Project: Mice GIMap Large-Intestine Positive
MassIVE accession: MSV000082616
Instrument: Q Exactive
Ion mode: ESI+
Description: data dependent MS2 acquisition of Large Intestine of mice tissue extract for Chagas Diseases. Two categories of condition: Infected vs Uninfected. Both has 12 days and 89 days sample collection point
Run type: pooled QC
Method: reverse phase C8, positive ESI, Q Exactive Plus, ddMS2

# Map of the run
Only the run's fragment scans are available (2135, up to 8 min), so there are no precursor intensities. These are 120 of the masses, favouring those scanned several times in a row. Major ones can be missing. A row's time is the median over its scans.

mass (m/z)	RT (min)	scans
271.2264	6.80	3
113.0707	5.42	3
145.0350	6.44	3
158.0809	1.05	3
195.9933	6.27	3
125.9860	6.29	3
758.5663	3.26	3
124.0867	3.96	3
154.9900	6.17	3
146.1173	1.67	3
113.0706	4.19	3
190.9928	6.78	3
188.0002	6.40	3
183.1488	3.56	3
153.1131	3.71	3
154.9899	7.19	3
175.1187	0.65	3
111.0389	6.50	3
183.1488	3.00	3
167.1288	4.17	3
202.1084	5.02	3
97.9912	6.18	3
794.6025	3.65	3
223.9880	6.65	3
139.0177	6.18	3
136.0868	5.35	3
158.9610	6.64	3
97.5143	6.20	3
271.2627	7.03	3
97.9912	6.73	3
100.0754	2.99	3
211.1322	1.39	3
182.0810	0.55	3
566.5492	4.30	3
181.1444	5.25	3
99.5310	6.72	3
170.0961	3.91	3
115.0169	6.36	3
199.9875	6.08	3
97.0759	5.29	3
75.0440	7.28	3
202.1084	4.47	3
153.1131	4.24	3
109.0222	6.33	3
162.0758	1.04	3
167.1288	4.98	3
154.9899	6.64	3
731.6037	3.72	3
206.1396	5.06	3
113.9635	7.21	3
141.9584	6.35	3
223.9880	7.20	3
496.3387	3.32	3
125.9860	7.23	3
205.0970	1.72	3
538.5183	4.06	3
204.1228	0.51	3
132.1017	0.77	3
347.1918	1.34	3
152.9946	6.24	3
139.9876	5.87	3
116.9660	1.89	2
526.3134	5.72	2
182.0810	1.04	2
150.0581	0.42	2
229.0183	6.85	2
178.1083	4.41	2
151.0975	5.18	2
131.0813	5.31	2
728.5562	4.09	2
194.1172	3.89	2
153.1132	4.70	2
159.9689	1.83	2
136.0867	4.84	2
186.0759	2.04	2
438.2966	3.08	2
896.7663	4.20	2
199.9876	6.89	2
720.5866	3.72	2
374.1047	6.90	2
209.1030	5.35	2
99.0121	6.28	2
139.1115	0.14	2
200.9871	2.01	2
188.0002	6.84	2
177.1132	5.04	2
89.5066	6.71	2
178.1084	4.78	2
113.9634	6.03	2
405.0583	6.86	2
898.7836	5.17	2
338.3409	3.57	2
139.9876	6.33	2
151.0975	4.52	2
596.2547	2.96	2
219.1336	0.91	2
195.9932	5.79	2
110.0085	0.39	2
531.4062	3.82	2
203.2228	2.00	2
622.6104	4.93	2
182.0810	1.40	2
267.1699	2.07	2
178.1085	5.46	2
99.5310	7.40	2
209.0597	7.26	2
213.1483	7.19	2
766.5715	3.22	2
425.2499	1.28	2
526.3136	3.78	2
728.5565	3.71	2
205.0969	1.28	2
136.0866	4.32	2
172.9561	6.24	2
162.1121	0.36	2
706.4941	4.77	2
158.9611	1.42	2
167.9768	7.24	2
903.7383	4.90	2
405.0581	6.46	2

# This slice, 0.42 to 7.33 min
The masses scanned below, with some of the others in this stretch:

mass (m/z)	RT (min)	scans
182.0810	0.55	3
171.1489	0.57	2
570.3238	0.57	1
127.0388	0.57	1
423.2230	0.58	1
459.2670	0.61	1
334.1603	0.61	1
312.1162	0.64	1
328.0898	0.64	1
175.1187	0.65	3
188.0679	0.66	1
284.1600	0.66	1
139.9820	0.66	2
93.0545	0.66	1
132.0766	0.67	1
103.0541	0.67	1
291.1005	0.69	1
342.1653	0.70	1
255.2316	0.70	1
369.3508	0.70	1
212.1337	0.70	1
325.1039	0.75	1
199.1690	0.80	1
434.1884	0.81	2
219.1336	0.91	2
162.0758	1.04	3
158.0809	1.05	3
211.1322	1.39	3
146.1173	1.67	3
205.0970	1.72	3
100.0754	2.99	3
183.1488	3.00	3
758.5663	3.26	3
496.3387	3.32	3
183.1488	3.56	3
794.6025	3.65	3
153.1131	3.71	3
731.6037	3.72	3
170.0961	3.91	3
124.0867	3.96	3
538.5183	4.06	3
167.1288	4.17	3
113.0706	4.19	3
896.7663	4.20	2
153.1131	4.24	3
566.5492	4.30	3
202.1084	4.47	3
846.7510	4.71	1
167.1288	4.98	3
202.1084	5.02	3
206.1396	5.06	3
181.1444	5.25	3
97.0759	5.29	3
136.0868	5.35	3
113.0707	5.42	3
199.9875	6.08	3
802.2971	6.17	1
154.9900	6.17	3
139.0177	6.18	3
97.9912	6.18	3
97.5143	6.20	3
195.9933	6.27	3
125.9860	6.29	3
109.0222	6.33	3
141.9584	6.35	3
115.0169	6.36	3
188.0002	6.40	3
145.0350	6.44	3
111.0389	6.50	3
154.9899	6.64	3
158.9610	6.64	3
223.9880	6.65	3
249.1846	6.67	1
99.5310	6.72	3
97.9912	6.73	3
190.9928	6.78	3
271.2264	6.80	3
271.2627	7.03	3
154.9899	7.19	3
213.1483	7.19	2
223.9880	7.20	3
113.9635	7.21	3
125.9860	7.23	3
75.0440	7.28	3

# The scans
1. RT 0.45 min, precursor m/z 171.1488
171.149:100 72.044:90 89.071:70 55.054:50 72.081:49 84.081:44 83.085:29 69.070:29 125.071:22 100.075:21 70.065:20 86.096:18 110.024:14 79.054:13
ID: Ion C9H19N2O+, likely [M+H]+ of C9H18N2O; structure open. Estimated probability 0.79.
Fragment ions: 55.054 C4H7+; 69.070 C5H9+; 70.065 C4H8N+; 72.044 C3H6NO+ (C6H13N lost); 72.081 C4H10N+ (C5H9NO lost); 79.054 C6H7+; 83.085 C6H11+ (C3H8N2O lost); 84.081 C5H10N+ (C4H9NO lost); 86.096 C5H12N+ (C4H7NO lost); 89.071 C3H9N2O+ (C6H10 lost); 100.075 C5H10NO+ (C4H9N lost); 171.149 C9H19N2O+ (precursor)
Structure candidates for C9H18N2O [M+H]+, most likely first: 15% 3-Cyclohexyl-1,1-dimethylurea, CN(C)C(=O)NC1CCCCC1; 85% not listed

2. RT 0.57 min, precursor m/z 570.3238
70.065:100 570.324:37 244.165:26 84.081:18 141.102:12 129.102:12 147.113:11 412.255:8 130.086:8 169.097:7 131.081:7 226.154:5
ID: Ion C25H44N7O8+, likely [M+H]+ of C25H43N7O8; structure open. Estimated probability 1.00. Class: Polypeptides.
Fragment ions: 70.065 C4H8N+; 84.081 C5H10N+; 129.102 C6H13N2O+; 130.086 C6H12NO2+; 131.081 C5H11N2O2+; 141.102 C7H13N2O+; 147.113 C6H15N2O2+; 169.097 C8H13N2O2+; 226.154 C11H20N3O2+; 244.165 C11H22N3O3+; 412.255 C19H34N5O5+; 570.324 C25H44N7O8+ (precursor)
Structure candidates for C25H43N7O8 [M+H]+, most likely first: 17% CC(NC(=O)C(N)CO)C(=O)N1CCCC1C(=O)NC(C)C(=O)N1CCCC1C(=O)NC(CCCCN)C(=O)O (in silico); 83% not listed

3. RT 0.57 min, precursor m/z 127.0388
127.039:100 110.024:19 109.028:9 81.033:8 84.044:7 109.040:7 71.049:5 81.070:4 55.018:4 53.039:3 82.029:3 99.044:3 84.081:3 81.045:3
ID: Losses from the precursor: H2O to 109.028, CO to 99.044, CH2O2 to 81.033, C2H2O3 to 53.039. Low-mass fragments fit 109.028 C6H5O2+, 99.044 C5H7O2+, 82.029 C4H4NO+, 81.045 C4H5N2+, 81.033 C5H5O+, 71.049 C4H7O+, 55.018 C3H3O+, 53.039 C4H5+. No formula scored well. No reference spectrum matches.

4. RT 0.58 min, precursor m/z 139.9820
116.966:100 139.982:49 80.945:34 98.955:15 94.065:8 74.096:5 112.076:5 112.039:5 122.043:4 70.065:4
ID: Reads as inorganic or metal-containing ion. Estimated probability 0.80.

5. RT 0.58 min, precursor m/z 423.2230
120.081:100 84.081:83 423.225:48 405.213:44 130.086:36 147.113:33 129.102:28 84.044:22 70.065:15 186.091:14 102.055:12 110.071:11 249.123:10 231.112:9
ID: Likely glutamylphenylalanyllysine, NCCCCC(NC(=O)C(Cc1ccccc1)NC(=O)C(N)CCC(=O)O)C(=O)O or a close isomer (C20H30N4O6, [M+H]+). Estimated probability 0.71.
Fragment ions: 70.065 C4H8N+; 84.044 C4H6NO+; 84.081 C5H10N+; 102.055 C4H8NO2+; 110.071 C5H8N3+; 120.081 C8H10N+; 129.102 C6H13N2O+; 130.086 C6H12NO2+; 147.113 C6H15N2O2+; 186.091 C12H12NO+; 231.112 C13H15N2O2+; 249.123 C13H17N2O3+; 405.213 C20H29N4O5+ (H2O lost); 423.225 C20H31N4O6+ (precursor)

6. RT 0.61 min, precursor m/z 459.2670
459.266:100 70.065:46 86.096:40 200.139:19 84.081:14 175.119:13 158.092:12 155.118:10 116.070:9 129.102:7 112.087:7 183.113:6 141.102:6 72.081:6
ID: Ion C18H35N8O6+, likely [M+H]+ of C18H34N8O6; structure open. Estimated probability 0.95. Class: Polypeptides.
Fragment ions: 70.065 C4H8N+; 72.081 C4H10N+; 84.081 C5H10N+; 86.096 C5H12N+; 112.087 C5H10N3+; 116.070 C5H10NO2+; 129.102 C6H13N2O+; 141.102 C7H13N2O+; 155.118 C8H15N2O+; 158.092 C6H12N3O2+; 175.119 C6H15N4O2+; 183.113 C9H15N2O2+; 200.139 C9H18N3O2+; 459.266 C18H35N8O6+ (precursor)
Structure candidates for C18H34N8O6 [M+H]+, most likely first: 12% CC(C)CC(NC(=O)C(N)CC(N)=O)C(=O)NCC(=O)NC(CCCNC(=N)N)C(=O)O (in silico); 88% not listed

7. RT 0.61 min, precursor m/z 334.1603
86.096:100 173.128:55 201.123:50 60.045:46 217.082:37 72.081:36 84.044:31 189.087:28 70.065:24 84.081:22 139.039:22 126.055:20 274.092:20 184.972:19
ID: [M+H]+ of C13H23N3O7; a weak lead is Asp-Ser-Ile, CCC(C)C(NC(=O)C(CO)NC(=O)C(N)CC(=O)O)C(=O)O or something close to it. Estimated probability 0.50.
Fragment ions: 60.045 C2H6NO+; 70.065 C4H8N+; 72.081 C4H10N+; 84.044 C4H6NO+; 84.081 C5H10N+; 86.096 C5H12N+; 126.055 C6H8NO2+; 139.039 C7H7O3+; 173.128 C8H17N2O2+; 189.087 C7H13N2O4+; 201.123 C9H17N2O3+; 217.082 C8H13N2O5+; 274.092 C11H16NO7+ (C2H8N2 lost)

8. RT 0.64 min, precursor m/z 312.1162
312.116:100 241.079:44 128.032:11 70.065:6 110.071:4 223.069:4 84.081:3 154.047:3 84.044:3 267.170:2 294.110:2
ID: Ion C11H19N3NaO6+, likely [M+Na]+ of C11H19N3O6; structure open. Estimated probability 0.87.
Fragment ions: 70.065 C4H8N+; 84.044 C4H6NO+; 84.081 C5H10N+; 110.071 C5H8N3+; 128.032 C3H7NNaO3+; 154.047 C5H9NNaO3+; 223.069 C8H12N2NaO4+ (C3H7NO2 lost); 241.079 C8H14N2NaO5+ (C3H5NO lost); 312.116 C11H19N3NaO6+ (precursor)

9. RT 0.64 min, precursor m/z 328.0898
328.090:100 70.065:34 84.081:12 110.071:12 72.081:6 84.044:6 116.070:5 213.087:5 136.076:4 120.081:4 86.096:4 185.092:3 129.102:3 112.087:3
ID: Appears at about the same time as scan 8, and together they fit one molecule, C11H19N3O6, as [M+Na]+ there and [M+K]+ here. The ion is then C11H19KN3O6+.
Fragment ions: 70.065 C4H8N+; 72.081 C4H10N+; 84.044 C4H6NO+; 84.081 C5H10N+; 86.096 C5H12N+; 110.071 C5H8N3+; 112.087 C5H10N3+; 116.070 C5H10NO2+; 120.081 C8H10N+; 129.102 C6H13N2O+; 136.076 C8H10NO+; 185.092 C8H13N2O3+; 213.087 C9H13N2O4+; 328.090 C11H19KN3O6+ (precursor)

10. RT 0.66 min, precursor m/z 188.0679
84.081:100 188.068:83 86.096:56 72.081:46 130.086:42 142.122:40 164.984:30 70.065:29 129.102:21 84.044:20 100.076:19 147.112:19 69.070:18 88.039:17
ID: Composition C9H11NNaO2+; not identified further. This ion alone may not settle the call.

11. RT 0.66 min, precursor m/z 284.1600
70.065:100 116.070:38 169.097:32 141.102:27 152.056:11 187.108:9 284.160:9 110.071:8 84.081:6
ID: Likely Pro-Ala-Pro, CC(NC(=O)C1CCCN1)C(=O)N1CCCC1C(=O)O or a close isomer (C13H21N3O4, [M+H]+). Estimated probability 0.72.
Fragment ions: 70.065 C4H8N+; 84.081 C5H10N+; 110.071 C5H8N3+; 116.070 C5H10NO2+; 141.102 C7H13N2O+; 169.097 C8H13N2O2+; 187.108 C8H15N2O3+ (C5H7NO lost); 284.160 C13H22N3O4+ (precursor)

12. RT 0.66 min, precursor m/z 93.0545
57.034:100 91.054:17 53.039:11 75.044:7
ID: [M+H]+ of C3H8O3; best candidate, uncertain: Glycerol, OCC(O)CO. Estimated probability 0.57. Class: Organooxygen compounds.
Fragment ions: 57.034 C3H5O+ (2 H2O lost); 75.044 C3H7O2+ (H2O lost)
Structure candidates for C3H8O3 [M+H]+, most likely first: 57% Glycerol, OCC(O)CO; 43% not listed

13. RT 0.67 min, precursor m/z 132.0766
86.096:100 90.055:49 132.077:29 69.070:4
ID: Composition C4H10N3O2+; not identified further. Much of the strong signal is not assigned to this ion.

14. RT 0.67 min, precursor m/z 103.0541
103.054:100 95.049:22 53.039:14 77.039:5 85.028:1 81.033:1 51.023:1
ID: Composition C8H7+; not identified further.

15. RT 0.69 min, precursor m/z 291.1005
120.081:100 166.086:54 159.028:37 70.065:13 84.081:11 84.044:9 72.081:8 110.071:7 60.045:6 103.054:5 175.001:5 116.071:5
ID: Low-mass fragments fit 120.081 C8H10N+, 110.071 C5H8N3+, 84.081 C5H10N+, 84.044 C4H6NO+, 72.081 C4H10N+, 70.065 C4H8N+, 60.045 C2H6NO+. Possible markers: 120.081 (phenylalanine immonium). No formula scored well. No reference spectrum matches.

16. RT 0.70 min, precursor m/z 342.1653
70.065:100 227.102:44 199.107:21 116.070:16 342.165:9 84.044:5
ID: Likely Pro-Glu-Pro, O=C(O)CCC(NC(=O)C1CCCN1)C(=O)N1CCCC1C(=O)O or a close isomer (C15H23N3O6, [M+H]+). Estimated probability 0.73. Class: Polypeptides.
Fragment ions: 70.065 C4H8N+; 84.044 C4H6NO+; 116.070 C5H10NO2+; 199.107 C9H15N2O3+; 227.102 C10H15N2O4+; 342.165 C15H24N3O6+ (precursor)

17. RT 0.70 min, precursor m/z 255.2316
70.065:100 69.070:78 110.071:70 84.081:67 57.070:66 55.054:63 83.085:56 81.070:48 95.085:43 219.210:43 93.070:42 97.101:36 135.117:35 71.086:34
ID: Losses from the precursor: 2 H2O to 219.210. Low-mass fragments fit 97.101 C7H13+, 95.085 C7H11+, 83.085 C6H11+, 81.070 C6H9+, 71.086 C5H11+, 69.070 C5H9+, 57.070 C4H9+, 55.054 C4H7+. No formula scored well. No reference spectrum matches.

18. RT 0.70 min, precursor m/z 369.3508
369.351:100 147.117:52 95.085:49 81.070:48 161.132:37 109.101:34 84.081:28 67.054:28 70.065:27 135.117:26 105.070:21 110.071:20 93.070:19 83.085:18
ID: Low-mass fragments fit 161.132 C12H17+, 147.117 C11H15+, 135.117 C10H15+, 110.071 C5H8N3+, 109.101 C8H13+, 105.070 C8H9+, 95.085 C7H11+, 93.070 C7H9+, 84.081 C5H10N+, 83.085 C6H11+, 81.070 C6H9+, 70.065 C4H8N+, 67.054 C5H7+. Possible markers: 110.071 (histidine immonium), 84.081 (lysine or pipecolate immonium), 70.065 (proline immonium). No formula scored well. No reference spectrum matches.

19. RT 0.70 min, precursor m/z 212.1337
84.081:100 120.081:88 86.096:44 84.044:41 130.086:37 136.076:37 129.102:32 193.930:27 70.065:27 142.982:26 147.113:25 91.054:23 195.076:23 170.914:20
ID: No formula scored well. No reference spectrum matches.

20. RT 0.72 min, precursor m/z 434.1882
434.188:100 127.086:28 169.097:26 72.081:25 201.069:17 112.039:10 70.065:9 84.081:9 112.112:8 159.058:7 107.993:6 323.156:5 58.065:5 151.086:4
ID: Ion C17H32N5O4S2+, likely [M+H]+ of C17H31N5O4S2; structure open. Estimated probability 0.85. Class: Carboxylic acids and derivatives.
Fragment ions: 58.065 C3H8N+; 70.065 C4H8N+; 72.081 C4H10N+; 84.081 C5H10N+; 107.993 C2H6NS2+; 112.039 C5H6NO2+; 112.112 C7H14N+; 127.086 C6H11N2O+; 151.086 C8H11N2O+; 159.058 C6H11N2OS+; 169.097 C8H13N2O2+; 323.156 C12H27N4O2S2+; 434.188 C17H32N5O4S2+ (precursor)

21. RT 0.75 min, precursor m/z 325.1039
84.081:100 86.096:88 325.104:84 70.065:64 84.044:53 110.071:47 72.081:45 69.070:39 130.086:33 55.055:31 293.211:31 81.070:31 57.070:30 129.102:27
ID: Low-mass fragments fit 130.086 C6H12NO2+, 129.102 C6H13N2O+, 110.071 C5H8N3+, 86.096 C5H12N+, 84.081 C5H10N+, 84.044 C4H6NO+, 81.070 C6H9+, 72.081 C4H10N+, 70.065 C4H8N+, 69.070 C5H9+, 57.070 C4H9+, 55.055 C4H7+. Possible markers: 110.071 (histidine immonium), 86.096 (leucine or isoleucine immonium), 84.081 (lysine or pipecolate immonium). Ranked ion formulas (unconfirmed): C15H13N6O3+, score 0.38. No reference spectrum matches.

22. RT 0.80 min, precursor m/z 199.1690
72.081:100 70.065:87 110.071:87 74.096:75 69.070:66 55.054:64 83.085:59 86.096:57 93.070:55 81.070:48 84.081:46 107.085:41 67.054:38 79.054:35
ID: Low-mass fragments fit 83.085 C6H11+, 81.070 C6H9+, 69.070 C5H9+, 67.054 C5H7+, 55.054 C4H7+. No formula scored well. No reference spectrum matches.

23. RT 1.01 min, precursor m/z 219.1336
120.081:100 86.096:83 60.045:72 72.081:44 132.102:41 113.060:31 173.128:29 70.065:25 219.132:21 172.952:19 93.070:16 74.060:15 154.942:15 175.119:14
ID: Composition C9H19N2O4+; not identified further. Estimated probability 1.00. Class: Carboxylic acids and derivatives.
Fragment ions: 60.045 C2H6NO+; 70.065 C4H8N+; 72.081 C4H10N+; 74.060 C3H8NO+; 86.096 C5H12N+; 93.070 C7H9+; 113.060 C6H9O2+; 120.081 C8H10N+; 132.102 C6H14NO2+ (C3H5NO2 lost); 173.128 C8H17N2O2+ (CH2O2 lost); 219.132 C9H19N2O4+ (precursor)

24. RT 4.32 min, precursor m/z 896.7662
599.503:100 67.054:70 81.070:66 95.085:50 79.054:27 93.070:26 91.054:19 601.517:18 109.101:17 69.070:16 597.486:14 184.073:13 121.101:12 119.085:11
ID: Lipid: TG 54:6 (C57H98O6, [M+NH4]+).
Fragment ions: 67.054 C5H7+; 69.070 C5H9+; 79.054 C6H7+; 81.070 C6H9+; 91.054 C7H7+; 93.070 C7H9+; 95.085 C7H11+; 109.101 C8H13+; 119.085 C9H11+; 121.101 C9H13+; 597.486 C39H65O4+; 599.503 C39H67O4+; 601.517 C39H69O4+

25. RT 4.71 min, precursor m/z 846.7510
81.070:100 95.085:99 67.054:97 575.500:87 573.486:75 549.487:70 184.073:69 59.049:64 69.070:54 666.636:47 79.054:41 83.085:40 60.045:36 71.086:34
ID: Level 4: C53H100NO6+.
Fragment ions: 59.049 C3H7O+; 60.045 C2H6NO+; 67.054 C5H7+; 69.070 C5H9+; 71.086 C5H11+; 79.054 C6H7+; 81.070 C6H9+; 83.085 C6H11+; 95.085 C7H11+; 549.487 C35H65O4+; 573.486 C37H65O4+

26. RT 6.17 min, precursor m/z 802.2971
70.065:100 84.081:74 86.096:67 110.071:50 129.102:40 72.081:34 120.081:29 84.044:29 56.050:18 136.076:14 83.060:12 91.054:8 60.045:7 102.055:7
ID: Low-mass fragments fit 136.076 C8H10NO+, 129.102 C6H13N2O+, 120.081 C8H10N+, 110.071 C5H8N3+, 102.055 C4H8NO2+, 91.054 C7H7+, 86.096 C5H12N+, 84.081 C5H10N+, 84.044 C4H6NO+, 83.060 C4H7N2+, 72.081 C4H10N+, 70.065 C4H8N+, 60.045 C2H6NO+, 56.050 C3H6N+. Possible markers: 120.081 (phenylalanine immonium), 110.071 (histidine immonium), 86.096 (leucine or isoleucine immonium). No formula scored well. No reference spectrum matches.

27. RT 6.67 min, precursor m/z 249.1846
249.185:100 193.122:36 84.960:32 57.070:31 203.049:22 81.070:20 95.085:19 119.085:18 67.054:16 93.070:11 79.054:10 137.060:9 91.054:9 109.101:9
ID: Ion C16H25O2+, likely [M+H]+ of C16H24O2; structure open. Estimated probability 0.82.
Fragment ions: 57.070 C4H9+; 67.054 C5H7+; 79.054 C6H7+; 81.070 C6H9+; 91.054 C7H7+; 93.070 C7H9+; 95.085 C7H11+; 109.101 C8H13+; 119.085 C9H11+; 137.060 C8H9O2+; 193.122 C12H17O2+ (C4H8 lost); 249.185 C16H25O2+ (precursor)

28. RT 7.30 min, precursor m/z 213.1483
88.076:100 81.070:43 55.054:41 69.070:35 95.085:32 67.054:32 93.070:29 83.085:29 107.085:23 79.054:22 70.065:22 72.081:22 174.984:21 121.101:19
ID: Low-mass fragments fit 121.101 C9H13+, 107.085 C8H11+, 95.085 C7H11+, 93.070 C7H9+, 83.085 C6H11+, 81.070 C6H9+, 79.054 C6H7+, 69.070 C5H9+, 67.054 C5H7+, 55.054 C4H7+. No formula scored well. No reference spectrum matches.

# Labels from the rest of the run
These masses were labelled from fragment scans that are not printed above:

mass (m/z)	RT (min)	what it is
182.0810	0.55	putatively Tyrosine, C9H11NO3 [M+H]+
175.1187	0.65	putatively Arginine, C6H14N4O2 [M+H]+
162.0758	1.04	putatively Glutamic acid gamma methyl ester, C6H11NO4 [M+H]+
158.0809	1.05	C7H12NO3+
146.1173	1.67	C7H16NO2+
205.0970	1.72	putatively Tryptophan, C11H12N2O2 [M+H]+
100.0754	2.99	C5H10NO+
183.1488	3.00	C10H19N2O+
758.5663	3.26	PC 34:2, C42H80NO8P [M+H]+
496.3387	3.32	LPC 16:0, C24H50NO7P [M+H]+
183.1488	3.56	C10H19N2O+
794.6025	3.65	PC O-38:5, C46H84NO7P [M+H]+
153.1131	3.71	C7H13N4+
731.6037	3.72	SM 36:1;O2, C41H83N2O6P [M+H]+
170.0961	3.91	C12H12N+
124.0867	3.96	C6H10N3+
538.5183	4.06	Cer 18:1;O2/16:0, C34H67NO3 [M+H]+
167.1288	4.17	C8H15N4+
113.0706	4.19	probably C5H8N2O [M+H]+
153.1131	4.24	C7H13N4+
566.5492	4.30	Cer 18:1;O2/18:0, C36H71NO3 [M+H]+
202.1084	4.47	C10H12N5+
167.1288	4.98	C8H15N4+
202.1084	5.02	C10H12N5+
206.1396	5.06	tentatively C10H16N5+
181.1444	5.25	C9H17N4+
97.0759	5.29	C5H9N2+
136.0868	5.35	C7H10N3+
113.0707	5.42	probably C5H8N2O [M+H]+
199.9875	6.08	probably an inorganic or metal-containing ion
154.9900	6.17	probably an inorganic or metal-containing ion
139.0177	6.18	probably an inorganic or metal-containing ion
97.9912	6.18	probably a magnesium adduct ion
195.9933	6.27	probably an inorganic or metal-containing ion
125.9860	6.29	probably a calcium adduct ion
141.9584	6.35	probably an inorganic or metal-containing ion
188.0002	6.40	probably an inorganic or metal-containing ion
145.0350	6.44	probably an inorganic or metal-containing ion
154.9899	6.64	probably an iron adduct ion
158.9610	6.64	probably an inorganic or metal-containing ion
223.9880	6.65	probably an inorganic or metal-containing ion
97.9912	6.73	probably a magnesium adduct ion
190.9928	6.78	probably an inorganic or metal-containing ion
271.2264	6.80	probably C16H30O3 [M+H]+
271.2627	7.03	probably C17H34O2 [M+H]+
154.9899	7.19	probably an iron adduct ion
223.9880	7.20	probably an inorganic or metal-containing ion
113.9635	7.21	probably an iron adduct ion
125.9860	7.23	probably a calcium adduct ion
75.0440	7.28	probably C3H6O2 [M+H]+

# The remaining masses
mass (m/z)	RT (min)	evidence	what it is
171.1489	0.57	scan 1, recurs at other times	probably C9H18N2O [M+H]+ (perhaps background, or a peak's tail)
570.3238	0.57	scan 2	probably C25H43N7O8 [M+H]+
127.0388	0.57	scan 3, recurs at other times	unlabelled (perhaps background, or a peak's tail)
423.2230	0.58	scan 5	likely glutamylphenylalanyllysine or an isomer, C20H30N4O6 [M+H]+
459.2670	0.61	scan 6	probably C18H34N8O6 [M+H]+
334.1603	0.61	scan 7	tentatively Asp-Ser-Ile or an isomer, C13H23N3O7 [M+H]+
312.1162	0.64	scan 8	probably C11H19N3O6 [M+Na]+
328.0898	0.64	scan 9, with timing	probably [M+K]+ of the molecule that gives 312.1162 (C11H19N3O6)
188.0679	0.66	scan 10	probably C9H11NNaO2+
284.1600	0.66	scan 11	likely Pro-Ala-Pro or an isomer, C13H21N3O4 [M+H]+
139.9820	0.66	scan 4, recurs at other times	probably an inorganic or metal-containing ion (perhaps background, or a peak's tail)
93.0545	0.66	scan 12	tentatively Glycerol, C3H8O3 [M+H]+
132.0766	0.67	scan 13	probably C4H10N3O2+ (the spectrum may be mixed)
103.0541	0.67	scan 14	probably C8H7+
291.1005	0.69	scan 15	unlabelled
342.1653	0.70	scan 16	likely Pro-Glu-Pro or an isomer, C15H23N3O6 [M+H]+
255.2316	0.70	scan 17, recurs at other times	unlabelled (perhaps background, or a peak's tail)
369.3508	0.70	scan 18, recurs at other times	unlabelled (perhaps background, or a peak's tail)
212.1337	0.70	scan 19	unlabelled
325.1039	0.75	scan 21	unlabelled
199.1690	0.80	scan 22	unlabelled
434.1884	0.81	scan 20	probably C17H31N5O4S2 [M+H]+
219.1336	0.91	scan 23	C9H19N2O4+
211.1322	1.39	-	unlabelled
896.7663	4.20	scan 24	TG 54:6, C57H98O6 [M+NH4]+
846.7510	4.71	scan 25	C53H100NO6+
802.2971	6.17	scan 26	unlabelled
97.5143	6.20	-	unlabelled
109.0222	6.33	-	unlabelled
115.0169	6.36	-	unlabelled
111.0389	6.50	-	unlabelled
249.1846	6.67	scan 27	probably C16H24O2 [M+H]+
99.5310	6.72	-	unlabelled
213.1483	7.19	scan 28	unlabelled

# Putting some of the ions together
- At 0.64 min, 2 masses probably come from one molecule, C11H19N3O6: 312.1162 [M+Na]+ and 328.0898 [M+K]+.